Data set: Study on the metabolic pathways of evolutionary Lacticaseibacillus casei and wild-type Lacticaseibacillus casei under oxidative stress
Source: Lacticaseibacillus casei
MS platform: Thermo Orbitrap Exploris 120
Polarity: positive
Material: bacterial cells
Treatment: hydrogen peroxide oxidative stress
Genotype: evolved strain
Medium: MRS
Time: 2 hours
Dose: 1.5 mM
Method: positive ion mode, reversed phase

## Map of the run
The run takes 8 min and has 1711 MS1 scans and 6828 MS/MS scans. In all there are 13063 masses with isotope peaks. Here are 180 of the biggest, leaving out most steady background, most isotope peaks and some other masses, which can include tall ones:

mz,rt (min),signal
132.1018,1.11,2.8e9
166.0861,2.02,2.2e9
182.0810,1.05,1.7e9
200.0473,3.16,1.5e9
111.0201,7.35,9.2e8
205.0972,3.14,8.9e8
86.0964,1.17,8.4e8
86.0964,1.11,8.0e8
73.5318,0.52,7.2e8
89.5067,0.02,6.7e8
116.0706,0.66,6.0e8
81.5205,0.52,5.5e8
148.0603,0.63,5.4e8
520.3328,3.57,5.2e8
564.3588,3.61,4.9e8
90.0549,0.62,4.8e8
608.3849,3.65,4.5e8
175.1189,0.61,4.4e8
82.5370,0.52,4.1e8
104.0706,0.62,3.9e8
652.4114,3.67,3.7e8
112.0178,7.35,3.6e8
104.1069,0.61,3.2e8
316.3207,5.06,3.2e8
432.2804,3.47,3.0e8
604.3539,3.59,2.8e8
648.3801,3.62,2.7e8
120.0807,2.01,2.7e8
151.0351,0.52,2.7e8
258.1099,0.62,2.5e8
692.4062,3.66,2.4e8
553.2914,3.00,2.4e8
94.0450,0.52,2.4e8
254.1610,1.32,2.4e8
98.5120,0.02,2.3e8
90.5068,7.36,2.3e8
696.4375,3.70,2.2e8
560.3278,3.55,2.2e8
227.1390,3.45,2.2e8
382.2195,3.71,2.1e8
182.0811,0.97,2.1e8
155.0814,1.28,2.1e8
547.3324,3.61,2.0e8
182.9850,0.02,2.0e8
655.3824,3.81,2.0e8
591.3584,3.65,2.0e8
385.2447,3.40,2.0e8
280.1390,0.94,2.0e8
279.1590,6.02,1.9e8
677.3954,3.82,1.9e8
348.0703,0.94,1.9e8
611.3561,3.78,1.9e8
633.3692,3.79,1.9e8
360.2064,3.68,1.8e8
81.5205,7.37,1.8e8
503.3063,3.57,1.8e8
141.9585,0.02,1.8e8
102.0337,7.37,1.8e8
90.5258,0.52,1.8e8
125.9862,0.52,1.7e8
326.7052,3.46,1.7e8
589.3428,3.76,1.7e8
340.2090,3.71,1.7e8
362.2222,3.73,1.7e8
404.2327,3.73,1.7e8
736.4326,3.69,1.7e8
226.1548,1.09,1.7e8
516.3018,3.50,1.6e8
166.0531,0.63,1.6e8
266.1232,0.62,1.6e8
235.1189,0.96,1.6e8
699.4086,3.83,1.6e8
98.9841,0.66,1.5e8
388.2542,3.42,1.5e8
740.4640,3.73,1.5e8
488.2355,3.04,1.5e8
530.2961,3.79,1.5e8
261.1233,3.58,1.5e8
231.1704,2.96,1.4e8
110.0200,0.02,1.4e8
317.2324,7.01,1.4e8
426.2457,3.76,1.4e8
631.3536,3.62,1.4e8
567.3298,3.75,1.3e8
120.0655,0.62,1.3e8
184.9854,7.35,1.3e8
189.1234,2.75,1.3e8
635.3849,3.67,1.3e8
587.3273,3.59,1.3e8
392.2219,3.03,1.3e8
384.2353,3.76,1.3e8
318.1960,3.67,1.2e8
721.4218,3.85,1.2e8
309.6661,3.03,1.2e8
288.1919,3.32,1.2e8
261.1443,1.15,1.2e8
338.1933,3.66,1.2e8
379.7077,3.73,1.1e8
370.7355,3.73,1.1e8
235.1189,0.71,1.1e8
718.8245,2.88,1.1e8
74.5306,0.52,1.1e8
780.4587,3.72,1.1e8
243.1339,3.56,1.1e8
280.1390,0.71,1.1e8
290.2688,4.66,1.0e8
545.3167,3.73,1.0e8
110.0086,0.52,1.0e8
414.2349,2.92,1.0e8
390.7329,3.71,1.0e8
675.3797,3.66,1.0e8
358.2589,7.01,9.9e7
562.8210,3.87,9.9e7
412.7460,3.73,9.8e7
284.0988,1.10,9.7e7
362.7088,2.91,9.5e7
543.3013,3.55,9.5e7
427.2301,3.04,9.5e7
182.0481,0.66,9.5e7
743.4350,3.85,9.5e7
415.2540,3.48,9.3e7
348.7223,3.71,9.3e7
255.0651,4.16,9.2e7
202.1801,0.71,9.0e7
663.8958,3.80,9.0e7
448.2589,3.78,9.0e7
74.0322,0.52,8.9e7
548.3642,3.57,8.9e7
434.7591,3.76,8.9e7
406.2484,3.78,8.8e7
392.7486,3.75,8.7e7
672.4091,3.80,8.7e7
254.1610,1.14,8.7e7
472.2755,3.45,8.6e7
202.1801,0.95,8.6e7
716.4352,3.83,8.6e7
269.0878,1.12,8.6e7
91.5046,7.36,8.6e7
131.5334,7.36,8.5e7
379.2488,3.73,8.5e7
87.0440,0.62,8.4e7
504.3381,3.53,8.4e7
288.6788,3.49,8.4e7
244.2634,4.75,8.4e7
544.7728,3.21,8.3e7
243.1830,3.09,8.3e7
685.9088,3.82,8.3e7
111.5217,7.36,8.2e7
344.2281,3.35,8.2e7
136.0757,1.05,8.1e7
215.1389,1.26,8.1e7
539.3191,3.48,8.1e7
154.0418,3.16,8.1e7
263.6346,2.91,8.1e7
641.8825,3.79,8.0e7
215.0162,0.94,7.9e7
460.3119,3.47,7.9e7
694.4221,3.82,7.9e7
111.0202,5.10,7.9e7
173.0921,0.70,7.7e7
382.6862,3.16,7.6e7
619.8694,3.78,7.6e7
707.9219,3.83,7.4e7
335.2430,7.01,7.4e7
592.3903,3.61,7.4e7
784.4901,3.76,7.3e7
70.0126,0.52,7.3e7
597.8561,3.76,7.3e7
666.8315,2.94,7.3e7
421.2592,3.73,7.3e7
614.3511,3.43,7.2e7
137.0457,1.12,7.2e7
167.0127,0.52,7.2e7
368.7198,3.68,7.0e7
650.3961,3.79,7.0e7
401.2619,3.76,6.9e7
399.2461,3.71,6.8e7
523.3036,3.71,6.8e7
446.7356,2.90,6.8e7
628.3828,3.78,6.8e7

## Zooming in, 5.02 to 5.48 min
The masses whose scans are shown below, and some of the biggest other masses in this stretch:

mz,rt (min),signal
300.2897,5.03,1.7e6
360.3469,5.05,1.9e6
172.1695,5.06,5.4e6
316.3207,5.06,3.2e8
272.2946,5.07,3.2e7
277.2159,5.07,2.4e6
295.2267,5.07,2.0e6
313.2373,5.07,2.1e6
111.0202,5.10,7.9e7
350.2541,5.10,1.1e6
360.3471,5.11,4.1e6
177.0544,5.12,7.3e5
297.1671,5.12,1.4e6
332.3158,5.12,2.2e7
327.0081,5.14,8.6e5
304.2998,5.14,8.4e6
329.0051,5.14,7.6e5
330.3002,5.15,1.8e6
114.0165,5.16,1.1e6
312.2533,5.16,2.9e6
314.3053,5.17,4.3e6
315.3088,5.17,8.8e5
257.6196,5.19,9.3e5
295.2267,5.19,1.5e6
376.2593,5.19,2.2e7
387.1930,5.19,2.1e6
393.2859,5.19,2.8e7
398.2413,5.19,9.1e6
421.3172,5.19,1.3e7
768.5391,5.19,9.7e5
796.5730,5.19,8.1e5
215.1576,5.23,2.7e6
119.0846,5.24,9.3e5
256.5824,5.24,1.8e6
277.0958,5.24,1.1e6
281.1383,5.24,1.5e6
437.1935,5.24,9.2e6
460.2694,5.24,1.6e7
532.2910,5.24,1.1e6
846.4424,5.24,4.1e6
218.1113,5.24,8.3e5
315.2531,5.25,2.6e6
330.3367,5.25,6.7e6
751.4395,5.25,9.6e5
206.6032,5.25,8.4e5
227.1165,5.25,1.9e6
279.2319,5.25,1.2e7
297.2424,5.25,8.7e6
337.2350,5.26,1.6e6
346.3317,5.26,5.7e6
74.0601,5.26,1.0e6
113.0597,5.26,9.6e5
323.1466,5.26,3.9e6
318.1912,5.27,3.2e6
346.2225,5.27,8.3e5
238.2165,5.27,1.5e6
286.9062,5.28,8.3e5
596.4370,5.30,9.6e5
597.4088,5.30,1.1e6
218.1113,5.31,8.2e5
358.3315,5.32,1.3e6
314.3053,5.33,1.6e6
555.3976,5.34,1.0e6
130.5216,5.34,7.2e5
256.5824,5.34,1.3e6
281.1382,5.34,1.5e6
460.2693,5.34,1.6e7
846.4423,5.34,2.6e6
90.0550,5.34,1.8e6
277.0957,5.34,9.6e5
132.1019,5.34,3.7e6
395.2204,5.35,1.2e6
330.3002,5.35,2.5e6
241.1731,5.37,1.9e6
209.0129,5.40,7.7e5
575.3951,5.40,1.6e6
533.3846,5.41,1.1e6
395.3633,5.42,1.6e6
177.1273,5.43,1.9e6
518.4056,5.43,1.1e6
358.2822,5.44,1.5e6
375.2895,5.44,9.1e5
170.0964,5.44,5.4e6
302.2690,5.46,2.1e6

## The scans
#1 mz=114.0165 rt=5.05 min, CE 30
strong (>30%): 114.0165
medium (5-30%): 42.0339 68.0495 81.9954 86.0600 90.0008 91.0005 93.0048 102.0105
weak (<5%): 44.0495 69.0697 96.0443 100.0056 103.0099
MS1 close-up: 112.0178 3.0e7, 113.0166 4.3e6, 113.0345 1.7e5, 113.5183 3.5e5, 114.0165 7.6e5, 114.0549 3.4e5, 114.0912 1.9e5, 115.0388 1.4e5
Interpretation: By mass alone: 42.0339 C2H4N+. The spectrum may be mixed.

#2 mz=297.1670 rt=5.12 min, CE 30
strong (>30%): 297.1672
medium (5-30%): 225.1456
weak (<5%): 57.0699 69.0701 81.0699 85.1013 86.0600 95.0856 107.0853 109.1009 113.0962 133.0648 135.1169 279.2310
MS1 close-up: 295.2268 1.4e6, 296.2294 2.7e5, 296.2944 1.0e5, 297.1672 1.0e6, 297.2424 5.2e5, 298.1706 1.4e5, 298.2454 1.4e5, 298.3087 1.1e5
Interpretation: Tentative composition C14H26NaO5+. Confidence 0.51.
Peak assignments:
- m/z 57.0699 C4H9+
- m/z 69.0701 C5H9+
- m/z 81.0699 C6H9+
- m/z 85.1013 C6H13+
- m/z 95.0856 C7H11+
- m/z 107.0853 C8H11+
- m/z 109.1009 C8H13+
- m/z 113.0962 C7H13O+
- m/z 133.0648 C9H9O+
- m/z 135.1169 C10H15+
- m/z 225.1456 C11H22NaO3+ (loss of C3H4O2)
- m/z 297.1672 precursor

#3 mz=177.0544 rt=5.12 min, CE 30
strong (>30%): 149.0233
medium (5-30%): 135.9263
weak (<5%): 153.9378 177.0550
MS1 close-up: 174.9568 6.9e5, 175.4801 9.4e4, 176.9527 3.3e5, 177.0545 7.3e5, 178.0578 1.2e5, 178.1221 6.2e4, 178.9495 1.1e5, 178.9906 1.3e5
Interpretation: Ion formula C10H9O3+; adduct and structure open. Confidence 0.99.
Possible structures for C10H10O4 [M+H-H2O]+ (probability):
- Monoethyl phthalate, CCOC(=O)c1ccccc1C(=O)O: 26%
- none of these: 74%
Peak assignments:
- m/z 149.0233 C8H5O3+ (loss of C2H4)
- m/z 177.0550 precursor

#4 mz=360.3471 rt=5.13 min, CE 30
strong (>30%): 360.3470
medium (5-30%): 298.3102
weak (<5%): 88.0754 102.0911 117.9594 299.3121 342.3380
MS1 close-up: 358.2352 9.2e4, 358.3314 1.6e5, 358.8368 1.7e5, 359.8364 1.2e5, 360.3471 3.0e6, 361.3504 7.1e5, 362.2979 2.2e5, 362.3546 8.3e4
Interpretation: Likely formula C21H45NO3 ([M+H]+, ion C21H46NO3+). Confidence 0.88.
Possible structures for C21H45NO3 [M+H]+ (probability):
- CCCCCCCCCCCCCCCN(CCO)CCOCCO (in silico): 21%
- none of these: 79%
Peak assignments:
- m/z 88.0754 C4H10NO+
- m/z 298.3102 C19H40NO+ (loss of C2H6O2)
- m/z 360.3470 precursor

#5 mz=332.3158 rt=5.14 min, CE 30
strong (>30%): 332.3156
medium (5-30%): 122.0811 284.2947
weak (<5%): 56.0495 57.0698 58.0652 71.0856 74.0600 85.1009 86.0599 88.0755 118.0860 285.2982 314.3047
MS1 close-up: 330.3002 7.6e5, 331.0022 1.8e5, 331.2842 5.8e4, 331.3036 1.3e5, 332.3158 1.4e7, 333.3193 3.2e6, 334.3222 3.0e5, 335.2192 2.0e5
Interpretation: Ion formula C19H42NO3+; adduct and structure open. Confidence 0.97. Class: Organonitrogen compounds.
Peak assignments:
- m/z 56.0495 C3H6N+
- m/z 57.0698 C4H9+
- m/z 58.0652 C3H8N+
- m/z 71.0856 C5H11+
- m/z 74.0600 C3H8NO+
- m/z 85.1009 C6H13+
- m/z 88.0755 C4H10NO+
- m/z 118.0860 C5H12NO2+
- m/z 122.0811 C4H12NO3+
- m/z 284.2947 C18H38NO+ (loss of CH4O2)
- m/z 314.3047 C19H40NO2+ (loss of H2O)
- m/z 332.3156 precursor

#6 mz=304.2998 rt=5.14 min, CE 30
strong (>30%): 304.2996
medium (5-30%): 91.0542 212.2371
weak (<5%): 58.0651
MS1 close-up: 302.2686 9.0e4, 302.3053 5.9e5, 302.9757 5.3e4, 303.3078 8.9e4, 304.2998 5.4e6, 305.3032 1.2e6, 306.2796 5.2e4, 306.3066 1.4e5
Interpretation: Benzododecinium, CCCCCCCCCCCC[N+](C)(C)Cc1ccccc1 or a close isomer (C21H38N, [M]+). Confidence 0.96. Class: Benzene and substituted derivatives.
Peak assignments:
- m/z 58.0651 C3H8N+
- m/z 91.0542 C7H7+
- m/z 212.2371 C14H30N+ (loss of C7H8)
- m/z 304.2996 precursor

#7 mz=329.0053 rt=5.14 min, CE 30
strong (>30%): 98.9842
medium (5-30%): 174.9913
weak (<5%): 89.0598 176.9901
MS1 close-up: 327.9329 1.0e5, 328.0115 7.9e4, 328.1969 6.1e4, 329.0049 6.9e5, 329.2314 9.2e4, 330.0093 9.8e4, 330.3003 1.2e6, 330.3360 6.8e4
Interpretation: Ion formula C9H19Cl3O4P+; adduct and structure open. Confidence 0.96. Class: Organic phosphoric acids and derivatives. The selected precursor is its M+2 isotope peak.

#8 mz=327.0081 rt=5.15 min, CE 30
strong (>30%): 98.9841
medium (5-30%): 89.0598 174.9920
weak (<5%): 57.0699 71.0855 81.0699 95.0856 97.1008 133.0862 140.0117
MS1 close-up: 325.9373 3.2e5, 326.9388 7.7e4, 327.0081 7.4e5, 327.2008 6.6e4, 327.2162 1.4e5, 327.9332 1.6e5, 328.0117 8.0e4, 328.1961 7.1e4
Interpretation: Ion formula C9H19Cl3O4P+; adduct and structure open. Confidence 0.98. Class: Organic phosphoric acids and derivatives.
Possible structures for C9H18Cl3O4P [M+H]+ (probability):
- Tris(1-chloro-2-propyl)phosphate, CC(CCl)OP(=O)(OC(C)CCl)OC(C)CCl: 28%
- bis(1-chloropropan-2-yl) 2-chloropropyl phosphate, CC(Cl)COP(=O)(OC(C)CCl)OC(C)CCl: 5%
- Tris(2-chloropropyl) phosphate, CC(Cl)COP(=O)(OCC(C)Cl)OCC(C)Cl: 4%
- none of these: 63%
Peak assignments:
- m/z 57.0699 C4H9+
- m/z 71.0855 C5H11+
- m/z 95.0856 C7H11+

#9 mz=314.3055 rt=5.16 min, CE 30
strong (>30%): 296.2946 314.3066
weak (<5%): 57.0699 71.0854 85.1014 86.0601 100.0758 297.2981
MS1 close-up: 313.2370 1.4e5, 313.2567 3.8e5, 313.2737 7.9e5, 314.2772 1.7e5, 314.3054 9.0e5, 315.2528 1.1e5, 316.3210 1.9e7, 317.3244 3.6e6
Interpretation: Ion formula C19H40NO2+; adduct and structure open. Confidence 1.00.
Peak assignments:
- m/z 86.0601 C4H8NO+
- m/z 100.0758 C5H10NO+
- m/z 296.2946 C19H38NO+ (loss of H2O)
- m/z 314.3066 precursor

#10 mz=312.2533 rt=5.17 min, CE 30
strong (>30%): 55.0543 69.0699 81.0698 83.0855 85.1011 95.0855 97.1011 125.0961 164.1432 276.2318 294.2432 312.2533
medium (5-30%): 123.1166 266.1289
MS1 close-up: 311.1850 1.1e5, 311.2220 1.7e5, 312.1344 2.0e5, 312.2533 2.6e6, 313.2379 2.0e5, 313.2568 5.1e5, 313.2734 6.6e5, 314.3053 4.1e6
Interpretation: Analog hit: 12-Hydroxy lauric acid | O=C(O)CCCCCCCCCCCO | [M+H-H2O]+ | delta +113.0841 | +C6H11NO. That gives C18H34NO3+. The scaffold is a hypothesis.
Peak assignments:
- m/z 55.0543 C4H7+
- m/z 69.0699 C5H9+
- m/z 81.0698 C6H9+
- m/z 83.0855 C6H11+
- m/z 85.1011 C6H13+
- m/z 95.0855 C7H11+
- m/z 97.1011 C7H13+
- m/z 123.1166 C9H15+
- m/z 125.0961 C8H13O+
- m/z 276.2318 C18H30NO+ (loss of 2 H2O)
- m/z 294.2432 C18H32NO2+ (loss of H2O)
- m/z 312.2533 precursor

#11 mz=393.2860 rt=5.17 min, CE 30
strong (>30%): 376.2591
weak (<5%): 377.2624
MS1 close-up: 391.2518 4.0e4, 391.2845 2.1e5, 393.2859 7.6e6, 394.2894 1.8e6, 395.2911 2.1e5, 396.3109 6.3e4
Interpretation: Tentative composition C21H37N4O3+. Confidence 0.60.
Possible structures for C21H33N3O3 [M+NH4]+ (probability):
- CC(C)(C)C(=O)Nc1cc(NC(=O)C(C)(C)C)cc(NC(=O)C(C)(C)C)c1: 46%
- none of these: 54%
Peak assignments:
- m/z 376.2591 C21H34N3O3+ (loss of NH3)

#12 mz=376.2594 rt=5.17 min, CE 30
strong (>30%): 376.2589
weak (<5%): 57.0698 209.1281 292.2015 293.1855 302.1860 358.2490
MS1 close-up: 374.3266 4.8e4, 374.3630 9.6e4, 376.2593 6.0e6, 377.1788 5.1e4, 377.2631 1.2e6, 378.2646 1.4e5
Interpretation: Elutes with scan 11, whose fragments include this mass, so it may be a piece formed before the scan. From this scan alone: Ion formula C21H34N3O3+; adduct and structure open. Confidence 0.93. Class: Benzene and substituted derivatives.
Peak assignments:
- m/z 57.0698 C4H9+
- m/z 209.1281 C11H17N2O2+
- m/z 292.2015 C16H26N3O2+ (loss of C5H8O)
- m/z 293.1855 C16H25N2O3+ (loss of C5H9N)
- m/z 302.1860 C17H24N3O2+ (loss of C4H10O)
- m/z 358.2490 C21H32N3O2+ (loss of H2O)
- m/z 376.2589 precursor

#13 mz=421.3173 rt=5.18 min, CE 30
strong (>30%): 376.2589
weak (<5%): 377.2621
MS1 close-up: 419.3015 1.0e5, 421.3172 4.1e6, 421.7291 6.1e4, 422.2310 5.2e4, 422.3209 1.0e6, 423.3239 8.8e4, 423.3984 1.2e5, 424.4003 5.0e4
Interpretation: Tentative composition C23H41N4O3+. Confidence 0.51.
Peak assignments:
- m/z 376.2589 C21H34N3O3+ (loss of C2H7N)

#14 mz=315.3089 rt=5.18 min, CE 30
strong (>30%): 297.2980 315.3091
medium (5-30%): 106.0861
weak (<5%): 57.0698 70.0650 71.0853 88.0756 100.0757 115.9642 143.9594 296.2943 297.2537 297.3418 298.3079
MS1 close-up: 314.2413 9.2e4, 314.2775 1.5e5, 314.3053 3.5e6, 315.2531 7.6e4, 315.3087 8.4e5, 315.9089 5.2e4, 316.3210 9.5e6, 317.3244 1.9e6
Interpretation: Ion formula C19H40NO2+; adduct and structure open. The selected precursor is its M+1 isotope peak.

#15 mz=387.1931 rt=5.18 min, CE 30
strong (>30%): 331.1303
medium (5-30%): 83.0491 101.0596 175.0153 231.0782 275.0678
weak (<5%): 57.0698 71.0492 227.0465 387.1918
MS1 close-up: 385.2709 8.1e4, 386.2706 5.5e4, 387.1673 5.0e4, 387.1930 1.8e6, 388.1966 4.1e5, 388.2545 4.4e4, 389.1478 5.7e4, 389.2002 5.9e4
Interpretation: Tentative composition C21H27N2O5+.

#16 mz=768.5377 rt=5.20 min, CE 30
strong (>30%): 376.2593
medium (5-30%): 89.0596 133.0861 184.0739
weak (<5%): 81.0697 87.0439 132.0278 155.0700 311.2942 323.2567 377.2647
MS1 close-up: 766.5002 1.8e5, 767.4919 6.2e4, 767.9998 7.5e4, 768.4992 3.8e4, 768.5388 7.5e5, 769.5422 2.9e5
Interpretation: [2M+NH4]+ of C21H33N3O3, probably CC(C)(C)C(=O)Nc1cc(NC(=O)C(C)(C)C)cc(NC(=O)C(C)(C)C)c1. Another ion of the same compound would help confirm this. Confidence 0.71.
Peak assignments:
- m/z 87.0439 C4H7O2+
- m/z 311.2942 C20H39O2+
- m/z 376.2593 C21H34N3O3+

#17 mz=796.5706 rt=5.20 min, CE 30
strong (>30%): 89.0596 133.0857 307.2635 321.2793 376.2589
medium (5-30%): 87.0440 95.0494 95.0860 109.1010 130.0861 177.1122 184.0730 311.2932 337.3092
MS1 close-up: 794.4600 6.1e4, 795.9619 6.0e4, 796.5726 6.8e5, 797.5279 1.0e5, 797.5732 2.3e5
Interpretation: By mass alone: 133.0857 C6H13O3+, 130.0861 C6H12NO2+, 109.1010 C8H13+, 95.0494 C6H7O+, 89.0596 C4H9O2+, 87.0440 C4H7O2+.

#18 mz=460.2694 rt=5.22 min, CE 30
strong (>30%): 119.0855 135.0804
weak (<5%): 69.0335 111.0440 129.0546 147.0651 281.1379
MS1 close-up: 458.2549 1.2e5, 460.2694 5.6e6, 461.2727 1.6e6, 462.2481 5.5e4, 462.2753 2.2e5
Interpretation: Precursor ion composition C26H38NO6+; no structure assigned.
Peak assignments:
- m/z 119.0855 C9H11+
- m/z 129.0546 C6H9O3+
- m/z 135.0804 C9H11O+

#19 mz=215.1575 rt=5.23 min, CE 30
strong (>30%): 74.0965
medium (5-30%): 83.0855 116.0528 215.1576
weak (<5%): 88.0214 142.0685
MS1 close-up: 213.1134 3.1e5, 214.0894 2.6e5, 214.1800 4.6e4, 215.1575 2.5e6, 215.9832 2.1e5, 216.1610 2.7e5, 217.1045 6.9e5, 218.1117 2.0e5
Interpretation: [M+H]+ of C11H22N2S, probably 3-cyclohexyl-1,1-diethylthiourea, CCN(CC)C(=S)NC1CCCCC1. Confidence 0.77. Class: Thioureas.
Possible structures for C11H22N2S [M+H]+ (probability):
- 3-cyclohexyl-1,1-diethylthiourea, CCN(CC)C(=S)NC1CCCCC1: 77%
- none of these: 23%
Peak assignments:
- m/z 74.0965 C4H12N+ (piece *N(CC)CC)
- m/z 83.0855 C6H11+ (piece *C1CCCCC1)
- m/z 116.0528 C5H10NS+ (piece *C(=S)N(CC)CC)
- m/z 215.1576 precursor

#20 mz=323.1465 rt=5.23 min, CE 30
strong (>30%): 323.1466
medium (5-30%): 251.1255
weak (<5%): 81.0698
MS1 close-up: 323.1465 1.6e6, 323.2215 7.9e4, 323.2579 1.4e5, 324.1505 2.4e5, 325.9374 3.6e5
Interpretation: Ion formula C15H24NaO6+; adduct and structure open. Confidence 0.95.
Peak assignments:
- m/z 81.0698 C6H9+
- m/z 251.1255 C12H20NaO4+ (loss of C3H4O2)
- m/z 323.1466 precursor

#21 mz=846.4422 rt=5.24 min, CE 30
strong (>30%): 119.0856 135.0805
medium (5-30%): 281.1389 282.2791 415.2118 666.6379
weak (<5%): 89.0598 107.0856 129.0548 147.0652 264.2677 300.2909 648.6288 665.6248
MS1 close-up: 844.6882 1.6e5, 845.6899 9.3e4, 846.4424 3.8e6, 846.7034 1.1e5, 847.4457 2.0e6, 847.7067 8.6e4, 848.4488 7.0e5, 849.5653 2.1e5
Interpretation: By mass alone: 135.0805 C9H11O+, 119.0856 C9H11+.

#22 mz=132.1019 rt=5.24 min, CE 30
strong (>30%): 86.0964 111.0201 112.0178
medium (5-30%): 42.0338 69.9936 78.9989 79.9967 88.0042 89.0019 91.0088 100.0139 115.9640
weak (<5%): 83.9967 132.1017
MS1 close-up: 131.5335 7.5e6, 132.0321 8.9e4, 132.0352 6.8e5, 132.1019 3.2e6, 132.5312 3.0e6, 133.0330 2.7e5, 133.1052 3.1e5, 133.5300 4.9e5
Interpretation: Ion formula C6H14NO2+; adduct and structure open. Much of the strong signal is not assigned to this ion. The spectrum may be mixed.

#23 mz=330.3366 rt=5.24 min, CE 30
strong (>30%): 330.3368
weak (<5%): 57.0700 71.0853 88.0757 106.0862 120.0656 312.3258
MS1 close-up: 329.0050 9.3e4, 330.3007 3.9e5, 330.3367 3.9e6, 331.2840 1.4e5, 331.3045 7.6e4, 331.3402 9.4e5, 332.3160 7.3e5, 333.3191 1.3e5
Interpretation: Ion formula C20H44NO2+; adduct and structure open. Confidence 1.00.
Peak assignments:
- m/z 57.0700 C4H9+
- m/z 71.0853 C5H11+
- m/z 312.3258 C20H42NO+ (loss of H2O)
- m/z 330.3368 precursor

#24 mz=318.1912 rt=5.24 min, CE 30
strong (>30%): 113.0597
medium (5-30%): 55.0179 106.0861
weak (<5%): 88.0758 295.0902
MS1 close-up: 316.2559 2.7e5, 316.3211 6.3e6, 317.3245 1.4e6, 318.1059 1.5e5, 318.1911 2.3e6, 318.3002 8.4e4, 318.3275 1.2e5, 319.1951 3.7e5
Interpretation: Likely formula C15H24O6 ([M+NH4]+, ion C15H28NO6+). Confidence 0.91.
Possible structures for C15H24O6 [M+NH4]+ (probability):
- 2-[2-(2-prop-2-enoyloxypropoxy)propoxy]propyl prop-2-enoate, C=CC(=O)OCC(C)OCC(C)OCC(C)OC(=O)C=C: 23%
- C=CC(=O)OCC(C)OCC(C)OC(C)COC(=O)C=C: 17%
- C=CC(=O)OC(C)COCC(C)OCC(C)OC(=O)C=C: 10%
- 3-[3-(3-prop-2-enoyloxypropoxy)propoxy]propyl prop-2-enoate, C=CC(=O)OCCCOCCCOCCCOC(=O)C=C: 4%
- none of these: 46%
Peak assignments:
- m/z 55.0179 C3H3O+
- m/z 113.0597 C6H9O2+

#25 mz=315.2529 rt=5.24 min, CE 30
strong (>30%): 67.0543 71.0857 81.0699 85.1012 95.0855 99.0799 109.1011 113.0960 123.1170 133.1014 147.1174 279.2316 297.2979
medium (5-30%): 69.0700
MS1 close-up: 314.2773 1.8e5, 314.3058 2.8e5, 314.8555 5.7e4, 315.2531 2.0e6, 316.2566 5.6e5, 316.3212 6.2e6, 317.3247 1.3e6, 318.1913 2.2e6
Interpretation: Likely formula C18H34O4 ([M+H]+, ion C18H35O4+). Confidence 0.89. Class: Fatty Acyls.
Peak assignments:
- m/z 67.0543 C5H7+
- m/z 69.0700 C5H9+
- m/z 71.0857 C5H11+
- m/z 81.0699 C6H9+
- m/z 85.1012 C6H13+
- m/z 95.0855 C7H11+
- m/z 99.0799 C6H11O+
- m/z 109.1011 C8H13+
- m/z 113.0960 C7H13O+
- m/z 123.1170 C9H15+
- m/z 133.1014 C10H13+
- m/z 147.1174 C11H15+
- m/z 279.2316 C18H31O2+ (loss of 2 H2O)

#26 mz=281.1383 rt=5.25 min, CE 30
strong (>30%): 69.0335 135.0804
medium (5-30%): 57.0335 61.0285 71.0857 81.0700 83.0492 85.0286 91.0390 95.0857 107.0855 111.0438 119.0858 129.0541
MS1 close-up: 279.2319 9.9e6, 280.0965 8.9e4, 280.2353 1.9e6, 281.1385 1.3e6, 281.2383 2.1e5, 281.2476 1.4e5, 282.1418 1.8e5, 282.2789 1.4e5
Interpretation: Ion formula C15H21O5+; adduct and structure open. Confidence 1.00.
Possible structures for C15H22O6 [M+H-H2O]+ (probability):
- Cc1ccc(C2OC(CO)C(O)C(C(O)CO)O2)cc1C: 27%
- Cc1ccc(C2OCC(O)C(C(O)C(O)CO)O2)cc1C: 9%
- Cc1ccc(C2OCC(O)C(C(O)C(O)CO)O2)c(C)c1: 7%
- none of these: 57%
Peak assignments:
- m/z 57.0335 C3H5O+
- m/z 61.0285 C2H5O2+
- m/z 69.0335 C4H5O+
- m/z 71.0857 C5H11+
- m/z 81.0700 C6H9+
- m/z 83.0492 C5H7O+
- m/z 85.0286 C4H5O2+
- m/z 91.0390 C3H7O3+
- m/z 95.0857 C7H11+
- m/z 107.0855 C8H11+
- m/z 111.0438 C6H7O2+
- m/z 119.0858 C9H11+
- m/z 129.0541 C6H9O3+
- m/z 135.0804 C9H11O+

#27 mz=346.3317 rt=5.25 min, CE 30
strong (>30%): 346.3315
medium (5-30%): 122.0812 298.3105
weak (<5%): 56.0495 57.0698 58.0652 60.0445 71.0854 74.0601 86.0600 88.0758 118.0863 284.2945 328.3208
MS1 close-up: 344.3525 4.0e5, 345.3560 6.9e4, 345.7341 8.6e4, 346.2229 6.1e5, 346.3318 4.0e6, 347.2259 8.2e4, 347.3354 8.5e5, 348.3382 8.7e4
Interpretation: Tentatively N,N-bis(2-hydroxyethyl)hexadecan-1-amine oxide, CCCCCCCCCCCCCCCC[N+]([O-])(CCO)CCO or a related isomer (C20H43NO3, [M+H]+). Confidence 0.61. Class: Organonitrogen compounds.
Peak assignments:
- m/z 56.0495 C3H6N+
- m/z 57.0698 C4H9+
- m/z 58.0652 C3H8N+
- m/z 60.0445 C2H6NO+
- m/z 71.0854 C5H11+
- m/z 74.0601 C3H8NO+
- m/z 88.0758 C4H10NO+
- m/z 118.0863 C5H12NO2+
- m/z 122.0812 C4H12NO3+
- m/z 298.3105 C19H40NO+ (loss of CH4O2)
- m/z 328.3208 C20H42NO2+ (loss of H2O)
- m/z 346.3315 precursor

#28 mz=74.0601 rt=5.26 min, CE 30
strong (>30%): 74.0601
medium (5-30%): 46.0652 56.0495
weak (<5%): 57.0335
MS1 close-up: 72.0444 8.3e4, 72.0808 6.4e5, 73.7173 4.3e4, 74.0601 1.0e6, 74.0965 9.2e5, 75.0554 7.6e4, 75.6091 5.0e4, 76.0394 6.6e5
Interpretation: Likely formula C3H7NO ([M+H]+, ion C3H8NO+). Confidence 0.86.
Possible structures for C3H7NO [M+H]+ (probability):
- Aminoacetone, CC(=O)CN: 23%
- Propanamide, CCC(N)=O: 9%
- 2-aminoprop-2-en-1-ol, C=C(N)CO: 3%
- none of these: 65%
Peak assignments:
- m/z 46.0652 C2H8N+ (loss of CO)
- m/z 56.0495 C3H6N+ (loss of H2O)
- m/z 57.0335 C3H5O+ (loss of NH3)
- m/z 74.0601 precursor

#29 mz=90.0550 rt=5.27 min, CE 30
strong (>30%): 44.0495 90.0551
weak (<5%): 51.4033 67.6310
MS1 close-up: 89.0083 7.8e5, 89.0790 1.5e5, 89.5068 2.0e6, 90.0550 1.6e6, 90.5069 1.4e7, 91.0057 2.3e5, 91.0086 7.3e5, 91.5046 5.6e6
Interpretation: Likely formula C3H7NO2 ([M+H]+, ion C3H8NO2+). This scan alone may not settle the call. Confidence 0.71. The spectrum may be mixed.
Possible structures for C3H7NO2 [M+H]+ (probability):
- Alanine, CC(N)C(=O)O: 25%
- Sarcosine, CNCC(=O)O: 3%
- none of these: 72%
Peak assignments:
- m/z 44.0495 C2H6N+ (loss of CH2O2)
- m/z 90.0551 precursor

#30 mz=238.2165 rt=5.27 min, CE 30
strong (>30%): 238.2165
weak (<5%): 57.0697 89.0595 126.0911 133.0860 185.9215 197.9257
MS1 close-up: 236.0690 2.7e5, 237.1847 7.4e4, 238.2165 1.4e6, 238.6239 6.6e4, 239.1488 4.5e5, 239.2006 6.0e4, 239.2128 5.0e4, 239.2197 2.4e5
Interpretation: Tentative composition C15H28NO+. Confidence 0.68.
Peak assignments:
- m/z 57.0697 C4H9+
- m/z 126.0911 C7H12NO+
- m/z 238.2165 precursor

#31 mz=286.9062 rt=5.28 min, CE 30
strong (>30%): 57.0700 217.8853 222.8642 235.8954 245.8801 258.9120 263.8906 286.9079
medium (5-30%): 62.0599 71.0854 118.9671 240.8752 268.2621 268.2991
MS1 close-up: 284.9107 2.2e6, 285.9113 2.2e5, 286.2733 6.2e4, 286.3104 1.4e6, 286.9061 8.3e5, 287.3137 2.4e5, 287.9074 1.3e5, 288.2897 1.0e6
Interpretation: Likely inorganic or metal-containing ion. Confidence 0.80. The spectrum may be mixed.

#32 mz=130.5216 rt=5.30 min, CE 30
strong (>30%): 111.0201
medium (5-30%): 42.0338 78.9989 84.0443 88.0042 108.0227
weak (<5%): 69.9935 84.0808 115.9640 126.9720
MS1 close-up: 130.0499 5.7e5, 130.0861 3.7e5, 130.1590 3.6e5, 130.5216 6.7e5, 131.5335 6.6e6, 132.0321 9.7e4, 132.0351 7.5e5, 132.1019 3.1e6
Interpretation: Not annotated. The spectrum may be mixed.

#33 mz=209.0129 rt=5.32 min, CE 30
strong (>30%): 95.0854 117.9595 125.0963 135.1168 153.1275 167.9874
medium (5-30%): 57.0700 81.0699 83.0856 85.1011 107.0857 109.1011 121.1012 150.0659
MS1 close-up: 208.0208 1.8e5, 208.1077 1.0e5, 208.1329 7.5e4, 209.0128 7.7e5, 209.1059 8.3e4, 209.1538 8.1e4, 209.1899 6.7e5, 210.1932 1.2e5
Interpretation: By mass alone: 57.0700 C4H9+. The spectrum may be mixed.

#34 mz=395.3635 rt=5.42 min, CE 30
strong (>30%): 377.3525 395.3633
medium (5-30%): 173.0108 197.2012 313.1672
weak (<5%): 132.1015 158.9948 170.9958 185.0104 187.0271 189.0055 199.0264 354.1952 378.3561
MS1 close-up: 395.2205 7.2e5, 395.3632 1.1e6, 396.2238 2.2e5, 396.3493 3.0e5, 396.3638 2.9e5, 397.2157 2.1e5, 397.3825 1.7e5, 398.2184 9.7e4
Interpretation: Losses from the precursor: H2O to 377.3525. Candidate ion formulas, none certain: C24H47N2O2+ 0.84. The first would be C24H46N2O2 as [M+H]+. If C24H47N2O2+: assigned ions: 377.3525 C24H45N2O+, 197.2012 C12H25N2+.

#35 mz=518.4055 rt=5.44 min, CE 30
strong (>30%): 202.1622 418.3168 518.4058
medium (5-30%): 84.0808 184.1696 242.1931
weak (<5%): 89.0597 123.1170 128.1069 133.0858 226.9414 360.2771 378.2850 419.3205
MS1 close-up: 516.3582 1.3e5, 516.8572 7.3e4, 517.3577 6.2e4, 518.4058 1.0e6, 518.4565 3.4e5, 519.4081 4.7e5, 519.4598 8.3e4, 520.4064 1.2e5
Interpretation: By mass alone: 133.0858 C6H13O3+, 89.0597 C4H9O2+, 84.0808 C5H10N+.

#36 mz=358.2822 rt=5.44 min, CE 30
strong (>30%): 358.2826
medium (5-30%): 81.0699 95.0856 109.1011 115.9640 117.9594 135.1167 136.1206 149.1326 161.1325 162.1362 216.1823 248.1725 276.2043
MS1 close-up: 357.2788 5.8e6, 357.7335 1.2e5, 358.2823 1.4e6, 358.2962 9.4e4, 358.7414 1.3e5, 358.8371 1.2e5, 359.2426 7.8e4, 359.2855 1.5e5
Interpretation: Ion formula C24H37O2+; adduct and structure open. The selected precursor is its M+1 isotope peak.

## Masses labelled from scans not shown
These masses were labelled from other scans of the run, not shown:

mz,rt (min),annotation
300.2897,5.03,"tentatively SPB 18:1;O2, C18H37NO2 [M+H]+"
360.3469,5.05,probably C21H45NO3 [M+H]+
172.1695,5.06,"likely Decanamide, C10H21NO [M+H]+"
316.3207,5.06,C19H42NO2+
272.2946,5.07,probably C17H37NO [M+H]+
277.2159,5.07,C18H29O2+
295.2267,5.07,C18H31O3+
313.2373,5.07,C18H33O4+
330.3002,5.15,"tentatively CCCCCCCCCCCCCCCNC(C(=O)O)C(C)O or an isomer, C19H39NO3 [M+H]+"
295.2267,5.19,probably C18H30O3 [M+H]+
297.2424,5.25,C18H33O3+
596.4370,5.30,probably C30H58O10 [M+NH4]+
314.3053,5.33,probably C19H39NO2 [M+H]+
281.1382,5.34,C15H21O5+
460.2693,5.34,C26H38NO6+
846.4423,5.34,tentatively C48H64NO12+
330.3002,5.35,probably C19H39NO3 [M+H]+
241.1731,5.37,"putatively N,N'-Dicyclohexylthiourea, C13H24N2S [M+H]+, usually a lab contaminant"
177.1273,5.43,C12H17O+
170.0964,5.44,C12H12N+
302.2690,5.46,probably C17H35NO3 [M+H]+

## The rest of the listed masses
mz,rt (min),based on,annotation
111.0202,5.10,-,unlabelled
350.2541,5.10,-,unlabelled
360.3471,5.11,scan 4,probably C21H45NO3 [M+H]+
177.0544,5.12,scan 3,C10H9O3+
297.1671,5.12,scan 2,tentatively C14H26NaO5+
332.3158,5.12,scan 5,C19H42NO3+
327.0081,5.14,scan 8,C9H19Cl3O4P+
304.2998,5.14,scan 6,"Benzododecinium or an isomer, C21H38N [M]+, usually a lab contaminant"
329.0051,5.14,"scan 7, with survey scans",probably an isotope peak of 327.0081
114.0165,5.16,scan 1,unlabelled
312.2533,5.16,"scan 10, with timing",probably [M+NH4]+ of the molecule that gives 295.2267 (C18H30O3)
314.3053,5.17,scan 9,C19H40NO2+
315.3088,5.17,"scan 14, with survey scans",probably an isotope peak of 314.3053
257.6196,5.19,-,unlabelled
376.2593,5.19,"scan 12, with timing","probably [M+H]+ of the molecule that gives 768.5391 (C21H33N3O3), usually a lab contaminant"
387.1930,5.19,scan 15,tentatively C21H27N2O5+
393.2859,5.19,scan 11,tentatively C21H37N4O3+
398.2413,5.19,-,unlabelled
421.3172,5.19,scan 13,tentatively C23H41N4O3+
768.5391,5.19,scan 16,"likely CC(C)(C)C(=O)Nc1cc(NC(=O)C(C)(C)C)cc(NC(=O)C(C)(C)C)c1, C21H33N3O3 [2M+NH4]+, usually a lab contaminant"
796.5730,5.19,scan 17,unlabelled
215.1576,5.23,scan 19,"likely 3-cyclohexyl-1,1-diethylthiourea, C11H22N2S [M+H]+, usually a lab contaminant"
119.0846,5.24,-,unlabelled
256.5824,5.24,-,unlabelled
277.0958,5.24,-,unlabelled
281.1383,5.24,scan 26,C15H21O5+
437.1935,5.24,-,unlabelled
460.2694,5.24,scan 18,C26H38NO6+
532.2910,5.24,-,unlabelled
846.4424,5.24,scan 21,unlabelled
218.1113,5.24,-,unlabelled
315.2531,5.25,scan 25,probably C18H34O4 [M+H]+
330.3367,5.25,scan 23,C20H44NO2+
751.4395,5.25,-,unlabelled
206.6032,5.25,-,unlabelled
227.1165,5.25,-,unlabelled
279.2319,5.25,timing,probably [M+H-2H2O]+ of the molecule that gives 315.2531 (C18H34O4)
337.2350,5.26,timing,probably [M+Na]+ of the molecule that gives 315.2531 (C18H34O4)
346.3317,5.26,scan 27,"tentatively N,N-bis(2-hydroxyethyl)hexadecan-1-amine oxide or an isomer, C20H43NO3 [M+H]+, usually a lab contaminant"
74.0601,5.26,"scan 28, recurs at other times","probably C3H7NO [M+H]+ (perhaps background, or a peak's tail)"
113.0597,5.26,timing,probably an in-source fragment of the molecule that gives 318.1912 (C15H24O6)
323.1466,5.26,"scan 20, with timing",probably [M+Na]+ of the molecule that gives 318.1912 (C15H24O6)
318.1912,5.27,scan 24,probably C15H24O6 [M+NH4]+
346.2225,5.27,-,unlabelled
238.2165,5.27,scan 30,tentatively C15H28NO+
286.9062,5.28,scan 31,probably an inorganic or metal-containing ion
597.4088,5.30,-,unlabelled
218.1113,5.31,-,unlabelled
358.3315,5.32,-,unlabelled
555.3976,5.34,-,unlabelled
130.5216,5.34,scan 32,unlabelled
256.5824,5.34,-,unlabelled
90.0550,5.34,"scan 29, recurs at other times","probably C3H7NO2 [M+H]+ (the spectrum may be mixed) (perhaps background, or a peak's tail)"
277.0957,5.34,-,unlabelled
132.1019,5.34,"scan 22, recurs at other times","probably C6H14NO2+ (the spectrum may be mixed) (perhaps background, or a peak's tail)"
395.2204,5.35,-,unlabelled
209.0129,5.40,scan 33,unlabelled
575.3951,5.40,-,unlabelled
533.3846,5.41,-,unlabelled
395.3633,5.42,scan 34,unlabelled
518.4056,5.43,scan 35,unlabelled
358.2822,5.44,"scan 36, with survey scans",probably an isotope peak of 357.2788
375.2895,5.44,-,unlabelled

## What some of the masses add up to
- At 5.19 min, 2 masses probably come from one molecule, C18H30O3: 295.2267 [M+H]+ and 312.2533 [M+NH4]+.
- At 5.19 min, 2 masses probably come from one molecule, likely CC(C)(C)C(=O)Nc1cc(NC(=O)C(C)(C)C)cc(NC(=O)C(C)(C)C)c1 (C21H33N3O3), usually a lab contaminant: 768.5391 [2M+NH4]+ and 376.2593 [M+H]+.
- At 5.25 min, 3 masses probably come from one molecule, C18H34O4: 315.2531 [M+H]+, 337.2350 [M+Na]+ and 279.2319 [M+H-2H2O]+.
- At 5.27 min, 3 masses probably come from one molecule, C15H24O6: 318.1912 [M+NH4]+, 323.1466 [M+Na]+ and 113.0597 fragment.